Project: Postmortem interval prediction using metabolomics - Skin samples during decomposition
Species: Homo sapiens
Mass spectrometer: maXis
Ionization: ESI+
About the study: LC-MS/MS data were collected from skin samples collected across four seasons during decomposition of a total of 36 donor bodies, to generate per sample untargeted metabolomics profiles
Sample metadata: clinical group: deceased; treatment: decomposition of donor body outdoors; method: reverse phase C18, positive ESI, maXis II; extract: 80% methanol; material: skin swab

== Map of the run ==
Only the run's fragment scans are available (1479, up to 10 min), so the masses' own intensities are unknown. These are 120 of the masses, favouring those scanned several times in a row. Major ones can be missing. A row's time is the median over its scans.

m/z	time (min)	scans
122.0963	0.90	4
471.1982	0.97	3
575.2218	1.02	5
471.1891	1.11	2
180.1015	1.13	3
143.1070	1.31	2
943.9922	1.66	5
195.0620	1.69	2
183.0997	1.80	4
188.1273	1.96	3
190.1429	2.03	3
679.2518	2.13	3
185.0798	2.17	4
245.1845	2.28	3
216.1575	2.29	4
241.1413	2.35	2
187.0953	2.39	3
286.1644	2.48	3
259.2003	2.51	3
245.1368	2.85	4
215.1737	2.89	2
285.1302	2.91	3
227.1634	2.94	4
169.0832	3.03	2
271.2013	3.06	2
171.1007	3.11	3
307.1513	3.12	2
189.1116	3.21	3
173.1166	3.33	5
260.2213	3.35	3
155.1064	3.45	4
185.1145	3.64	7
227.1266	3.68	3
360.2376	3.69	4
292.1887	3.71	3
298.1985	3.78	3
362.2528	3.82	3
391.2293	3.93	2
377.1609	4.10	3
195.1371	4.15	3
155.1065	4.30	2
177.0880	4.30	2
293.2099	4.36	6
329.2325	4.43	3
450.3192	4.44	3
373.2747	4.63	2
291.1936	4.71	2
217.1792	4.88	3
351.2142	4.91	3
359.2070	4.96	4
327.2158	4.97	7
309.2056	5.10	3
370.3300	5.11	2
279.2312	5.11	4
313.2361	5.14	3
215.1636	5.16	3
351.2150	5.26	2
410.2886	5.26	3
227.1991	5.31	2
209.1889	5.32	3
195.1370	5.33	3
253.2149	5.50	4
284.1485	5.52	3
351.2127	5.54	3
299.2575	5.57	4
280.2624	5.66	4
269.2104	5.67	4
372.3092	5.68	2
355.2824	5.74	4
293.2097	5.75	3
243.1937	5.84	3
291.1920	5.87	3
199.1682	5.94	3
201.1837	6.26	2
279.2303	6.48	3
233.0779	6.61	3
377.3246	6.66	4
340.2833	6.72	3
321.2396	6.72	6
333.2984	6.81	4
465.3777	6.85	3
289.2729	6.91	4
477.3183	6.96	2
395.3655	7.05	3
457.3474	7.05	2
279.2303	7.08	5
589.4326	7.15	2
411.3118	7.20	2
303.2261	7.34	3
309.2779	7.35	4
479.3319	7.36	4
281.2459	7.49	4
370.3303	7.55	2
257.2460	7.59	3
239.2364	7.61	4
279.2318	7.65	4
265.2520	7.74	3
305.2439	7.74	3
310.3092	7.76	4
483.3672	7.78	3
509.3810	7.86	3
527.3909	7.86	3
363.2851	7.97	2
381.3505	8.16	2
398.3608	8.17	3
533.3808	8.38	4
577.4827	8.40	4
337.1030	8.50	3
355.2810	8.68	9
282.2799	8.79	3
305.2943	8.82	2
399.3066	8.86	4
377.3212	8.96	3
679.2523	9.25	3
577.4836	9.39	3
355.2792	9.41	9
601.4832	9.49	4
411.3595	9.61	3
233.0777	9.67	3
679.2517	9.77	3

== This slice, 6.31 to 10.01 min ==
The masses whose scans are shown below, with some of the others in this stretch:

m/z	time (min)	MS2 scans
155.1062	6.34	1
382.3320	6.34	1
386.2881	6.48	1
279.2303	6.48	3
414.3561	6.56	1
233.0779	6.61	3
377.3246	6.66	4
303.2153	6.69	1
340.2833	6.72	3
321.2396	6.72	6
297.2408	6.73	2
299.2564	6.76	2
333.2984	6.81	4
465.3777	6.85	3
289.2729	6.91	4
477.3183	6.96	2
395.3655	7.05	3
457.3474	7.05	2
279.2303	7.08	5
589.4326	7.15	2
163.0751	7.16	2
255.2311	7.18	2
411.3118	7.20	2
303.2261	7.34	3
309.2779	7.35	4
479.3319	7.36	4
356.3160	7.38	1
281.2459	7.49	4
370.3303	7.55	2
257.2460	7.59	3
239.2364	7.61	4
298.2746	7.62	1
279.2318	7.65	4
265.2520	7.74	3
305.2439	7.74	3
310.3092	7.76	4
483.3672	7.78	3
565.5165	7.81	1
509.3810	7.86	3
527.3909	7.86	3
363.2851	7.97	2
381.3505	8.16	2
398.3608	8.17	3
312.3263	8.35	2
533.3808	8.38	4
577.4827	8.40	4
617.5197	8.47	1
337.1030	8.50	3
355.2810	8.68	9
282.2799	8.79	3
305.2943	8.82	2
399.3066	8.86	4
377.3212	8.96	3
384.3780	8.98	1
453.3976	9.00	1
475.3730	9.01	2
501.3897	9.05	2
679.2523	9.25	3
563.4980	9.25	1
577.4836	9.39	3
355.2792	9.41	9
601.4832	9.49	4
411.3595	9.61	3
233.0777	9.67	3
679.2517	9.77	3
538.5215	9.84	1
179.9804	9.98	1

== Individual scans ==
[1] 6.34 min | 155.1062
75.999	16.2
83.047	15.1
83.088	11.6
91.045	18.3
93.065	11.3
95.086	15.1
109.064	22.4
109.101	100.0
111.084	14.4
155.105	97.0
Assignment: Composition C9H15O2+; not identified further.
Ranked candidates for C9H14O2 [M+H]+:
- Boschnialactone, CC1CCC2CC(=O)OCC12: 0.04
- 5-methyl-2-oxabicyclo[4.2.1]nonan-3-one, CC1CC(=O)OC2CCC1C2: 0.04
- 5-methyl-3a,4,5,6,7,7a-hexahydro-3H-1-benzofuran-2-one, CC1CCC2OC(=O)CC2C1: 0.04
- 3,3a,4,5,6,7,8,8a-octahydrocyclohepta[b]furan-2-one, O=C1CC2CCCCCC2O1: 0.03
- none of these: 0.85
Fragment ions:
- 95.086 = C7H11+ (C2H4O2 lost)
- 109.064 = C7H9O+ (C2H6O lost)
- 109.101 = C8H13+ (CH2O2 lost)
- 155.105 = C9H15O2+ (precursor)

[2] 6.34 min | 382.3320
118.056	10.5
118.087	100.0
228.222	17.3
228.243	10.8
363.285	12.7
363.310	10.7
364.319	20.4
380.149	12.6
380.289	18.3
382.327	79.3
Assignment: Best ion formula, uncertain: C23H44NO3+.
Fragment ions:
- 118.087 = C5H12NO2+
- 364.319 = C23H42NO2+ (H2O lost)
- 382.327 = C23H44NO3+ (precursor)

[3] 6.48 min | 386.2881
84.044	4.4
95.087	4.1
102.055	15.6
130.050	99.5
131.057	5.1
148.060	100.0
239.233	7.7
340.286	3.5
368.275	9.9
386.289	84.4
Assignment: Level 2: C21H39NO5 | [M+H]+ | CCCCCCCCCCCCCCCC(=O)NC(CCC(=O)O)C(=O)O Branching and double-bond position are not determined by this spectrum.
Fragment ions:
- 84.044 = C4H6NO+
- 95.087 = C7H11+
- 102.055 = C4H8NO2+
- 130.050 = C5H8NO3+
- 148.060 = C5H10NO4+
- 386.289 = C21H40NO5+ (precursor)

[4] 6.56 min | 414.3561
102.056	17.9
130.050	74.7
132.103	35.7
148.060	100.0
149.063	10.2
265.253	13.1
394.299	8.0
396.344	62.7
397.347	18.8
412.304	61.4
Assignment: Composition C24H48NO4+; not identified further.
Fragment ions:
- 102.056 = C4H8NO2+
- 130.050 = C5H8NO3+
- 132.103 = C6H14NO2+
- 148.060 = C5H10NO4+
- 265.253 = C18H33O+
- 396.344 = C24H46NO3+ (H2O lost)

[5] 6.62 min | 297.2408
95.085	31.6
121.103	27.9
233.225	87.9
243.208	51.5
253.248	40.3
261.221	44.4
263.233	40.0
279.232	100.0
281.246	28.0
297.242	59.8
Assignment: Composition C18H33O3+; not identified further.
Fragment ions:
- 95.085 = C7H11+
- 121.103 = C9H13+
- 233.225 = C17H29+ (CH2O2 + H2O lost)
- 243.208 = C18H27+ (3 H2O lost)
- 261.221 = C18H29O+ (2 H2O lost)
- 279.232 = C18H31O2+ (H2O lost)
- 297.242 = C18H33O3+ (precursor)

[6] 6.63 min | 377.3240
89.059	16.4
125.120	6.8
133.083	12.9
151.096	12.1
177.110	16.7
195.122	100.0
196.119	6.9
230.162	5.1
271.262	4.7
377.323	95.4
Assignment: C21H45O5+; most likely C21H44O5 as [M+H]+. No structure assigned. Likely class: Organooxygen compounds.
Ranked candidates for C21H44O5 [M+H]+:
- 2-[2-[2-(2-tridecoxyethoxy)ethoxy]ethoxy]ethanol, CCCCCCCCCCCCCOCCOCCOCCOCCO: 0.38
- 2-[2-[2-(2-tridecan-5-yloxyethoxy)ethoxy]ethoxy]ethanol, CCCCCCCCC(CCCC)OCCOCCOCCOCCO: 0.06
- 1-[2-[2-[2-(2-pentoxyethoxy)ethoxy]ethoxy]ethoxy]octane, CCCCCCCCOCCOCCOCCOCCOCCCCC: 0.06
- 2-[2-[2-(2-tridecan-6-yloxyethoxy)ethoxy]ethoxy]ethanol, CCCCCCCC(CCCCC)OCCOCCOCCOCCO: 0.06
- 2-[2-[2-(2-tridecan-7-yloxyethoxy)ethoxy]ethoxy]ethanol, CCCCCCC(CCCCCC)OCCOCCOCCOCCO: 0.06
- none of these: 0.38
Fragment ions:
- 151.096 = C6H15O4+
- 195.122 = C8H19O5+
- 271.262 = C17H35O2+
- 377.323 = C21H45O5+ (precursor)

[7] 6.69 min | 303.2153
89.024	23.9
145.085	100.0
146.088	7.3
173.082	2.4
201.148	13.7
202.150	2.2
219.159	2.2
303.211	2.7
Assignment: C16H31O5+; most likely C16H30O5 as [M+H]+. No structure assigned.
Ranked candidates for C16H30O5 [M+H]+:
- dibutyl 2-butoxybutanedioate, CCCCOC(=O)CC(OCCCC)C(=O)OCCCC: 0.50
- bis(2-methylpropyl) 2-(2-methylpropoxy)butanedioate, CC(C)COC(=O)CC(OCC(C)C)C(=O)OCC(C)C: 0.15
- none of these: 0.35
Fragment ions:
- 89.024 = C3H5O3+
- 145.085 = C7H13O3+
- 201.148 = C11H21O3+

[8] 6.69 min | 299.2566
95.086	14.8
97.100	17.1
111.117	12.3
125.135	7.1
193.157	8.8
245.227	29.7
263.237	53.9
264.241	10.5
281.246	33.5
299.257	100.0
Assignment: Composition C18H35O3+; not identified further.
Fragment ions:
- 95.086 = C7H11+
- 97.100 = C7H13+
- 111.117 = C8H15+
- 245.227 = C18H29+ (3 H2O lost)
- 263.237 = C18H31O+ (2 H2O lost)
- 281.246 = C18H33O2+ (H2O lost)
- 299.257 = C18H35O3+ (precursor)

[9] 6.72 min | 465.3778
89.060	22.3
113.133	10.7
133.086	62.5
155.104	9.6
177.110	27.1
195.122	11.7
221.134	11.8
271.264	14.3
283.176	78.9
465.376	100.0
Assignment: C25H53O7+; most likely C25H52O7 as [M+H]+. No structure assigned.
Ranked candidates for C25H52O7 [M+H]+:
- CCCCCCCCCCCCCOCCOCCOCCOCCOCCOCCO: 0.34
- CC(C)CCCCCCCCCCOCCOCCOCCOCCOCCOCCO: 0.13
- none of these: 0.53
Fragment ions:
- 113.133 = C8H17+
- 195.122 = C8H19O5+
- 271.264 = C17H35O2+
- 283.176 = C12H27O7+
- 465.376 = C25H53O7+ (precursor)

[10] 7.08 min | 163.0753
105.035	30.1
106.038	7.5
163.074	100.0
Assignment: Composition C10H11O2+; not identified further.
Ranked candidates for C10H10O2 [M+H]+:
- Benzoylacetone, CC(=O)CC(=O)c1ccccc1: 0.24
- Allyl benzoate, C=CCOC(=O)c1ccccc1: 0.18
- none of these: 0.58
Fragment ions:
- 105.035 = C7H5O+ (C3H6O lost)
- 163.074 = C10H11O2+ (precursor)

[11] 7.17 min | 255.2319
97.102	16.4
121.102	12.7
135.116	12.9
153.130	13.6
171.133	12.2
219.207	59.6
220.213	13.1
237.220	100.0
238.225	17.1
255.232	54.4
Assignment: Composition C16H31O2+; not identified further.
Fragment ions:
- 97.102 = C7H13+
- 121.102 = C9H13+
- 135.116 = C10H15+
- 237.220 = C16H29O+ (H2O lost)
- 255.232 = C16H31O2+ (precursor)

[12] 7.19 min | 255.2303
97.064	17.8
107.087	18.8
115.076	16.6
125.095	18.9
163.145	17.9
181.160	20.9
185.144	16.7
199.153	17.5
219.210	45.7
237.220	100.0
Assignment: Composition C16H31O2+; not identified further.
Ranked candidates for C16H30O2 [M+H]+:
- 5-hexadecanolide, CCCCCCCCCCCC1CCCC(=O)O1: 0.13
- none of these: 0.87
Fragment ions:
- 97.064 = C6H9O+
- 107.087 = C8H11+
- 115.076 = C6H11O2+
- 125.095 = C8H13O+
- 181.160 = C12H21O+ (C4H10O lost)
- 219.210 = C16H27+ (2 H2O lost)
- 237.220 = C16H29O+ (H2O lost)

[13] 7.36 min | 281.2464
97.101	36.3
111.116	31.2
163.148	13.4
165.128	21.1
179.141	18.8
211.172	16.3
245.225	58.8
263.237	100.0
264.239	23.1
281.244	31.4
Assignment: Composition C18H33O2+; not identified further.
Fragment ions:
- 97.101 = C7H13+
- 111.116 = C8H15+
- 163.148 = C12H19+
- 165.128 = C11H17O+
- 245.225 = C18H29+ (2 H2O lost)
- 263.237 = C18H31O+ (H2O lost)
- 281.244 = C18H33O2+ (precursor)

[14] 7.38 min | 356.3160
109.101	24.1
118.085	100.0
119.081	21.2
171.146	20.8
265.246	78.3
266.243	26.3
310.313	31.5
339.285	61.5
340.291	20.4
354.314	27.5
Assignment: Best ion formula, uncertain: C21H42NO3+.

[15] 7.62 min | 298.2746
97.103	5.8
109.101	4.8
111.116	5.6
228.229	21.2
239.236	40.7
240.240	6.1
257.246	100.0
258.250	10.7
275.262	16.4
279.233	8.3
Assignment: Composition C18H36NO2+; not identified further.
Fragment ions:
- 109.101 = C8H13+
- 111.116 = C8H15+
- 239.236 = C16H31O+ (C2H5NO lost)
- 257.246 = C16H33O2+ (C2H3N lost)

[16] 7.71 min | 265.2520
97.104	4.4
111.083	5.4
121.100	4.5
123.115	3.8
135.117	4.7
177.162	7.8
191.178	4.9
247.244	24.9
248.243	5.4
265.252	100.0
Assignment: Composition C18H33O+; not identified further.
Fragment ions:
- 121.100 = C9H13+
- 135.117 = C10H15+
- 177.162 = C13H21+ (C5H12O lost)
- 191.178 = C14H23+ (C4H10O lost)
- 247.244 = C18H31+ (H2O lost)
- 265.252 = C18H33O+ (precursor)

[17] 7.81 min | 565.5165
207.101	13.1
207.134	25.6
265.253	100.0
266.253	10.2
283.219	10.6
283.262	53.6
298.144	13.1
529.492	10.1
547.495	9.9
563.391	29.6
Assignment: Composition C36H69O4+; not identified further.
Fragment ions:
- 265.253 = C18H33O+
- 283.262 = C18H35O2+

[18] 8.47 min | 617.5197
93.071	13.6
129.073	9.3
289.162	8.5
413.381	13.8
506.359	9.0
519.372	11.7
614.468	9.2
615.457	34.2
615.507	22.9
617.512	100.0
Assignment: Low-mass fragments fit 93.071 C7H9+.

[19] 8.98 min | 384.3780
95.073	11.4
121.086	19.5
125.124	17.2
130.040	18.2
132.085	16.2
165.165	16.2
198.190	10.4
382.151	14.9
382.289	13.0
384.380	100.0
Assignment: Best ion formula, uncertain: C24H50NO2+. This scan alone may not settle the call.

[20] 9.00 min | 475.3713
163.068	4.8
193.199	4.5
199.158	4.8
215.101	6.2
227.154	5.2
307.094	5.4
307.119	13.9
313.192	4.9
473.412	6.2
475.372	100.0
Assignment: Best ion formula, uncertain: C28H52NaO4+. Another ion of the same compound would help confirm this.

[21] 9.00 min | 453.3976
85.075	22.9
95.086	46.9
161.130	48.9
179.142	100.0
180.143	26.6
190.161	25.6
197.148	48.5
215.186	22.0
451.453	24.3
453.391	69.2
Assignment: Best ion formula, uncertain: C28H53O4+. This scan alone may not settle the call. Some main peaks are unassigned, so the spectrum may be mixed.

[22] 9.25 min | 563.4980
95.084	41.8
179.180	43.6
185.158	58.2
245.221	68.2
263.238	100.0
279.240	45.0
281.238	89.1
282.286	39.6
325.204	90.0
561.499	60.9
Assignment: Best ion formula, uncertain: C36H67O4+. This scan alone may not settle the call. Some main peaks are unassigned, so the spectrum may be mixed.

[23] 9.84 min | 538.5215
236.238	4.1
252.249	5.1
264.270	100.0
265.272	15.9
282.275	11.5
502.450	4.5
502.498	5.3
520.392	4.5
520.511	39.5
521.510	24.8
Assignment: Likely the lipid Cer 34:1;O2 (C34H67NO3, [M+H]+). This scan alone may not settle the call.
Fragment ions:
- 236.238 = C16H30N+
- 264.270 = C18H34N+
- 502.498 = C34H64NO+ (2 H2O lost)
- 520.511 = C34H66NO2+ (H2O lost)

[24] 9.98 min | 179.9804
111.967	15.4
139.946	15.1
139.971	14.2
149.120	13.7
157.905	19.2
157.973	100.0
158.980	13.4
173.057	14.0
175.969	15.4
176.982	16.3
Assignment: Likely inorganic or metal-containing ion. This scan alone may not settle the call.

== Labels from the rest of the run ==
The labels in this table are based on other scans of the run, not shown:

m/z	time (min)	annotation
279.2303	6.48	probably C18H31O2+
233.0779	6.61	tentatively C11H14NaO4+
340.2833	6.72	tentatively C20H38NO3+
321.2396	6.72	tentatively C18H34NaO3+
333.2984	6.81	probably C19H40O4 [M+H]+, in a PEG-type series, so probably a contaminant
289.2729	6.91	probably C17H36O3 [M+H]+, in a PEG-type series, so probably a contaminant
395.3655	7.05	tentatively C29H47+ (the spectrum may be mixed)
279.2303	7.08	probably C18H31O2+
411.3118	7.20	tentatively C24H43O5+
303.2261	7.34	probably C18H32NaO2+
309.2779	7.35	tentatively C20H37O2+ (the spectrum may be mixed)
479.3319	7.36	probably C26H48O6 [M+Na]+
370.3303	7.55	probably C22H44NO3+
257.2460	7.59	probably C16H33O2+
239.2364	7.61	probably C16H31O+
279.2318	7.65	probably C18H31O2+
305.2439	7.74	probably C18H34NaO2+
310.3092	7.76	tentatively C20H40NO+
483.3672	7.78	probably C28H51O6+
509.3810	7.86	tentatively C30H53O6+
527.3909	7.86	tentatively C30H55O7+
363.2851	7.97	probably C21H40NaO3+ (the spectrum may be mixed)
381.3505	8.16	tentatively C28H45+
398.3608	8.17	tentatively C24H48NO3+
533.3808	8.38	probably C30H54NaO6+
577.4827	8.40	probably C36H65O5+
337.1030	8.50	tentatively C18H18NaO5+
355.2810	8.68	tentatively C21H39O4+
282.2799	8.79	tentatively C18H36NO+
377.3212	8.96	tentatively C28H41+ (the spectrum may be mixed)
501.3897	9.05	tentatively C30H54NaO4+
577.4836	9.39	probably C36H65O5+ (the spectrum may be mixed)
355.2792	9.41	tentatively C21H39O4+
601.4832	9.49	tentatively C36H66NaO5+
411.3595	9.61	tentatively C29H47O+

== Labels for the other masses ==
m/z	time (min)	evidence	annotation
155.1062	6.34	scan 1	C9H15O2+
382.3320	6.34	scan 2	tentatively C23H44NO3+
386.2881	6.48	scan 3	putatively CCCCCCCCCCCCCCCC(=O)NC(CCC(=O)O)C(=O)O or an isomer, C21H39NO5 [M+H]+
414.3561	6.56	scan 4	C24H48NO4+
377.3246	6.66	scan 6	probably C21H44O5 [M+H]+, in a PEG-type series, so probably a contaminant
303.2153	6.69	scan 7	probably C16H30O5 [M+H]+
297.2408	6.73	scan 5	C18H33O3+
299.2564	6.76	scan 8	C18H35O3+
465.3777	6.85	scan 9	probably C25H52O7 [M+H]+, in a PEG-type series, so probably a contaminant
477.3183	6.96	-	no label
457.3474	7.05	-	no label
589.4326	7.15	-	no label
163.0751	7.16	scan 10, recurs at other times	C10H11O2+ (perhaps background, or a peak's tail)
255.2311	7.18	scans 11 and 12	C16H31O2+
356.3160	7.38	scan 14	tentatively C21H42NO3+
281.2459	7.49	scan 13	C18H33O2+
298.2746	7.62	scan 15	C18H36NO2+
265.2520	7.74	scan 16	C18H33O+
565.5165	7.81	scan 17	C36H69O4+
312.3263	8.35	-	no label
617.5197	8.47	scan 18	no label
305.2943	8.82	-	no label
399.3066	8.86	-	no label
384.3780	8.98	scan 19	tentatively C24H50NO2+
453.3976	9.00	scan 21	tentatively C28H53O4+ (the spectrum may be mixed)
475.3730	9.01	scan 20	tentatively C28H52NaO4+
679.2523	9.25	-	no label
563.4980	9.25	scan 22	tentatively C36H67O4+ (the spectrum may be mixed)
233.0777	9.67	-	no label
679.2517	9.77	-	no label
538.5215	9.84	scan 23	likely Cer 34:1;O2, C34H67NO3 [M+H]+
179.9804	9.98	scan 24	probably an inorganic or metal-containing ion